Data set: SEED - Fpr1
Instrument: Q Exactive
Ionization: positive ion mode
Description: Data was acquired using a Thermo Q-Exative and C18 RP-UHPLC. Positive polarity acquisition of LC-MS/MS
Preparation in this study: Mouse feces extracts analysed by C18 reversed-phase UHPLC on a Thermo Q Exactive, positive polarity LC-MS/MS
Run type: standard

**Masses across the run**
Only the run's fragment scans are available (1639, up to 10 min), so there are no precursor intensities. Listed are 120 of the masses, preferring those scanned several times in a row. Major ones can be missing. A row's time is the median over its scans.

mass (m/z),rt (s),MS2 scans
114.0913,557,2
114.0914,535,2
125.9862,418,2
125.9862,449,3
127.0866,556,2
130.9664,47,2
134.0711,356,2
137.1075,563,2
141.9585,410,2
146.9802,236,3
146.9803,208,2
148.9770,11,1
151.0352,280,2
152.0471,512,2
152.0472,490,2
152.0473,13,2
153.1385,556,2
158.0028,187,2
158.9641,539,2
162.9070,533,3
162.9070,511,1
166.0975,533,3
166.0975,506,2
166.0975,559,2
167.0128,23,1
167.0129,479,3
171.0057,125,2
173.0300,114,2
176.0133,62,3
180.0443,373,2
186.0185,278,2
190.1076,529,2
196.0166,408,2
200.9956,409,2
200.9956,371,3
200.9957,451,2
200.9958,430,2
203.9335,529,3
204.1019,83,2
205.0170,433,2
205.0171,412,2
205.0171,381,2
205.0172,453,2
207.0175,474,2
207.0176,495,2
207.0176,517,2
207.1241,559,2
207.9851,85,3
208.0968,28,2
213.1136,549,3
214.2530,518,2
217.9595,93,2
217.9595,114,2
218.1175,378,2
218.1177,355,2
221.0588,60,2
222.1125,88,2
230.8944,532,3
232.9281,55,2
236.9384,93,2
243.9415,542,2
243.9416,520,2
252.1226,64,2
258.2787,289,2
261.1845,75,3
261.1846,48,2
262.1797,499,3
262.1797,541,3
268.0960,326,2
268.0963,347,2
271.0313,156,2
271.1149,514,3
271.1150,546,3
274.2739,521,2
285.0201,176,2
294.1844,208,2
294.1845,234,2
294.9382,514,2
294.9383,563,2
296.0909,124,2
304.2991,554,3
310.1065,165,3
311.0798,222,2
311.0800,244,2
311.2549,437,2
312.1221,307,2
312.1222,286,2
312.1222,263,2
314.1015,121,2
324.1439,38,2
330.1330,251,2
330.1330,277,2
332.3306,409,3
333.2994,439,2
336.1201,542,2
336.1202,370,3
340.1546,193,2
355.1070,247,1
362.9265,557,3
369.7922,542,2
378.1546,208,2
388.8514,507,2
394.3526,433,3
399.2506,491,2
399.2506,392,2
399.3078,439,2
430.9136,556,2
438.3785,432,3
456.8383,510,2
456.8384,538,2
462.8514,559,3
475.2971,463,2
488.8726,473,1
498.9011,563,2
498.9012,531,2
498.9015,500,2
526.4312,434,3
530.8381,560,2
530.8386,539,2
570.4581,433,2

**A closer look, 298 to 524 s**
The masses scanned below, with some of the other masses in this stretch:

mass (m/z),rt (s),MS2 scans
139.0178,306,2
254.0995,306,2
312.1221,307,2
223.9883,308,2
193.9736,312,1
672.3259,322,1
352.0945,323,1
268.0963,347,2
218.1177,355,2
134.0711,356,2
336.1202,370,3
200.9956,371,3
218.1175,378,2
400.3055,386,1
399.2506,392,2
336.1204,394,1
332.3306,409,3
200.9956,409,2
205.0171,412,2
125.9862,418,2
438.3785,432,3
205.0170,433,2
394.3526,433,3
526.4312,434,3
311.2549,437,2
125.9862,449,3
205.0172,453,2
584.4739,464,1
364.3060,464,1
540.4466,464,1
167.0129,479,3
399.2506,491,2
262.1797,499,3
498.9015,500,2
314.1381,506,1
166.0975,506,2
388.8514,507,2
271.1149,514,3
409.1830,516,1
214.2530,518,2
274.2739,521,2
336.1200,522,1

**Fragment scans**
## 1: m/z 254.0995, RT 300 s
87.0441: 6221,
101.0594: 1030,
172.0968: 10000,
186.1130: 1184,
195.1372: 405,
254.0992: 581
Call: Tentatively 2-[acetyl(2-acetyloxyethyl)amino]ethyl acetate, CC(=O)OCCN(CCOC(C)=O)C(C)=O (C10H17NO5, [M+Na]+). (p = 0.64). Likely class: Carboxylic acids and derivatives.
Annotated peaks: m/z 87.0441 C4H7O2+ (loss of C6H10NNaO3); m/z 101.0594 C5H9O2+ (loss of C5H8NNaO3); m/z 172.0968 C8H14NO3+ (loss of C2H3NaO2); m/z 186.1130 C9H16NO3+ (loss of CHNaO2); m/z 254.0992 precursor
Structure candidates for C10H17NO5 [M+Na]+, most likely first: 64% 2-[acetyl(2-acetyloxyethyl)amino]ethyl acetate, CC(=O)OCCN(CCOC(C)=O)C(C)=O; 36% something else

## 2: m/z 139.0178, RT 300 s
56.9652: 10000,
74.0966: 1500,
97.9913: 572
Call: Likely inorganic or metal-containing ion. (p = 0.80)

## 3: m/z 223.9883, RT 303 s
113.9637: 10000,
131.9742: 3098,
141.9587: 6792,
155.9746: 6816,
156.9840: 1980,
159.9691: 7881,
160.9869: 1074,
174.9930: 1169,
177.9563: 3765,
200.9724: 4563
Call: Likely inorganic or metal-containing ion. (p = 0.80)

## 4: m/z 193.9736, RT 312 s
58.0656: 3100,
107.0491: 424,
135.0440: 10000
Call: Likely inorganic or metal-containing ion. A better scan would help confirm this. (p = 0.78)

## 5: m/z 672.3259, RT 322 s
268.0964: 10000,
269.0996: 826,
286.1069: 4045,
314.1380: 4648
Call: Ranked ion formulas (unconfirmed): C32H50NO14+ 0.12.

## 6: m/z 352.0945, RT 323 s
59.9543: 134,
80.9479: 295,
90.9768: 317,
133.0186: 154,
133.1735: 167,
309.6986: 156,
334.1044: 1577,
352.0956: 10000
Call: Tentative composition C18H19KNO4+. This ion alone may not settle the call.

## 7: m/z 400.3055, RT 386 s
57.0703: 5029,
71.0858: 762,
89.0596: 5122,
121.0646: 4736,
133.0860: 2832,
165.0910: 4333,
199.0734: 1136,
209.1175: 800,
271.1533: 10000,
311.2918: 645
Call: [M+NH4]+ of C22H38O5, probably Triton X-45(n=4), CC(C)(C)CC(C)(C)c1ccc(OCCOCCOCCOCCO)cc1. (p = 0.70).
Annotated peaks: m/z 57.0703 C4H9+ from *C(C)(C)C; m/z 71.0858 C5H11+ from *CC(C)(C)C; m/z 121.0646 C8H9O+; m/z 165.0910 C10H13O2+; m/z 209.1175 C12H17O3+; m/z 271.1533 C14H23O5+ from *c1ccc(OCCOCCOCCOCCO)cc1; m/z 311.2918 C20H39O2+ (loss of C2H3NO3)
Structure candidates for C22H38O5 [M+NH4]+, most likely first: 70% Triton X-45(n=4), CC(C)(C)CC(C)(C)c1ccc(OCCOCCOCCOCCO)cc1; 30% something else

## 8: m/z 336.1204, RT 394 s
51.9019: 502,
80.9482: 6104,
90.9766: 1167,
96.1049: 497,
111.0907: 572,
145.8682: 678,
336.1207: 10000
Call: Ion formula C18H19NNaO4+; adduct and structure open. This ion alone may not settle the call.

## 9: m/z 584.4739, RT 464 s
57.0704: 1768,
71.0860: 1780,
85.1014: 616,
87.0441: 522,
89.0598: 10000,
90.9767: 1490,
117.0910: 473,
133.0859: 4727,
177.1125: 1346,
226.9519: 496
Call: [M+NH4]+ of C30H62O9; a weak lead is CCCCCCCCCCCCCCOCCOCCOCCOCCOCCOCCOCCOCCO or something close to it. (p = 0.59).
Annotated peaks: m/z 57.0704 C4H9+; m/z 71.0860 C5H11+; m/z 85.1014 C6H13+; m/z 87.0441 C4H7O2+; m/z 89.0598 C4H9O2+; m/z 117.0910 C6H13O2+; m/z 133.0859 C6H13O3+; m/z 177.1125 C8H17O4+

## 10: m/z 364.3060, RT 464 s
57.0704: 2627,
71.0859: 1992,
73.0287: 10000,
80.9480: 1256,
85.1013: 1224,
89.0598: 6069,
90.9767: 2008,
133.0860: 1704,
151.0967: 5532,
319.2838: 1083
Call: [M+NH4]+ of C19H38O5; a weak lead is 2-[2-(2-dodecoxyethoxy)ethoxy]ethyl formate, CCCCCCCCCCCCOCCOCCOCCOC=O or something close to it. A better scan would help confirm this. (p = 0.67).
Annotated peaks: m/z 57.0704 C4H9+; m/z 71.0859 C5H11+; m/z 73.0287 C3H5O2+; m/z 85.1013 C6H13+; m/z 151.0967 C6H15O4+; m/z 319.2838 C18H39O4+ (loss of CH3NO)

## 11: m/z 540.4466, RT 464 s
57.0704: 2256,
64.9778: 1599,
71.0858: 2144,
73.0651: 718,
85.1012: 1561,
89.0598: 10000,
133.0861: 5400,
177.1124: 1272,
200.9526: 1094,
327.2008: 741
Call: [M+NH4]+ of C28H58O8; a weak lead is CCCCCCCCCCCCCCOCCOCCOCCOCCOCCOCCOCCO or something close to it. (p = 0.62). Likely class: Organooxygen compounds.
Annotated peaks: m/z 57.0704 C4H9+; m/z 71.0858 C5H11+; m/z 73.0651 C4H9O+; m/z 85.1012 C6H13+; m/z 327.2008 C14H31O8+

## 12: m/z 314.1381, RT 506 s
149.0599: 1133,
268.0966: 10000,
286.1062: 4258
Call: [M+H]+ of C18H19NO4, probably Coumarin 314, CCOC(=O)c1cc2cc3c4c(c2oc1=O)CCCN4CCC3. (p = 0.84).
Annotated peaks: m/z 149.0599 C9H9O2+ (loss of C9H11NO2); m/z 268.0966 C16H14NO3+ (loss of C2H6O); m/z 286.1062 C16H16NO4+ (loss of C2H4)
Structure candidates for C18H19NO4 [M+H]+, most likely first: 84% Coumarin 314, CCOC(=O)c1cc2cc3c4c(c2oc1=O)CCCN4CCC3; 7% CCOC(=O)c1c(-c2ccccc2)c(C(C)=O)c(=O)n(C)c1C; 9% something else

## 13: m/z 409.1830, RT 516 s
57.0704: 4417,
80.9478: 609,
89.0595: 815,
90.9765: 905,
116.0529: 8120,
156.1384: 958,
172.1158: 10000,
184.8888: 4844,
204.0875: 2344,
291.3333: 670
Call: No confident match or formula.

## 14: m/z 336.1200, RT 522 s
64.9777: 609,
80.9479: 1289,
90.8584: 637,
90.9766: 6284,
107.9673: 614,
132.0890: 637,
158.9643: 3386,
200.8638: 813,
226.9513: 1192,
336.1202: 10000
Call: Ion formula C18H19NNaO4+; adduct and structure open. This ion alone may not settle the call. Much of the strong signal is not assigned to this ion.

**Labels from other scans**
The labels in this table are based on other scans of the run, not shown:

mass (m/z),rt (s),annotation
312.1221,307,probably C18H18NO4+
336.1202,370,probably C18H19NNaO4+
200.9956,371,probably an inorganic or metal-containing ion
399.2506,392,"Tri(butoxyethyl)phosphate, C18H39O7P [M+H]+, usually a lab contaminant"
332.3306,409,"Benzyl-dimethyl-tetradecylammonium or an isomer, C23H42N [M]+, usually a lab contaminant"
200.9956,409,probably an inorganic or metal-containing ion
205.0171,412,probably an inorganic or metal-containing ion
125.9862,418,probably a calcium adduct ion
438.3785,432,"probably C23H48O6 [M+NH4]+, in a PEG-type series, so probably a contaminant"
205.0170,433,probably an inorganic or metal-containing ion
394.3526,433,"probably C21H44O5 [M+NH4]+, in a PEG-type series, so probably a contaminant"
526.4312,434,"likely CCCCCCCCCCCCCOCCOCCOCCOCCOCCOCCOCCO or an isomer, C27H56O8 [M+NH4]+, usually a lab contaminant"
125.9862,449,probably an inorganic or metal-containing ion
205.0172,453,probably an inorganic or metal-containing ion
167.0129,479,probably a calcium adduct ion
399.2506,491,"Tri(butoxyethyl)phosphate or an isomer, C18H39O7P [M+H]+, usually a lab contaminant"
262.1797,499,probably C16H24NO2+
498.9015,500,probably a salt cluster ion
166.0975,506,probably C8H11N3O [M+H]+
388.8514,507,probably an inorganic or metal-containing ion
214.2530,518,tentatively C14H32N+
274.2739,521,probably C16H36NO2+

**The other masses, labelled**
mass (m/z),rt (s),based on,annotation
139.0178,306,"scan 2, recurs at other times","probably an inorganic or metal-containing ion (perhaps background, or a peak's tail)"
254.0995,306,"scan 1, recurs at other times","tentatively 2-[acetyl(2-acetyloxyethyl)amino]ethyl acetate, C10H17NO5 [M+Na]+, usually a lab contaminant (perhaps background, or a peak's tail)"
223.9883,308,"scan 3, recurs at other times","probably an inorganic or metal-containing ion (perhaps background, or a peak's tail)"
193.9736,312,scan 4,probably an inorganic or metal-containing ion
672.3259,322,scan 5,unknown
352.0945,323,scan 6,tentatively C18H19KNO4+
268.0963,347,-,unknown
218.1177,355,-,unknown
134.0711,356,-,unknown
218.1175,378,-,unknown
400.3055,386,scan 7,"likely Triton X-45(n=4), C22H38O5 [M+NH4]+, usually a lab contaminant"
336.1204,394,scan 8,probably C18H19NNaO4+
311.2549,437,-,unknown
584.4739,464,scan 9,"tentatively CCCCCCCCCCCCCCOCCOCCOCCOCCOCCOCCOCCOCCO or an isomer, C30H62O9 [M+NH4]+, usually a lab contaminant"
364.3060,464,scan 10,"tentatively 2-[2-(2-dodecoxyethoxy)ethoxy]ethyl formate or an isomer, C19H38O5 [M+NH4]+, usually a lab contaminant"
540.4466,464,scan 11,"tentatively CCCCCCCCCCCCCCOCCOCCOCCOCCOCCOCCOCCO or an isomer, C28H58O8 [M+NH4]+, usually a lab contaminant"
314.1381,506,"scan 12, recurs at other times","likely Coumarin 314, C18H19NO4 [M+H]+, usually a lab contaminant (perhaps background, or a peak's tail)"
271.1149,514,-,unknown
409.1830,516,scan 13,unknown
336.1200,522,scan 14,probably C18H19NNaO4+ (the spectrum may be mixed)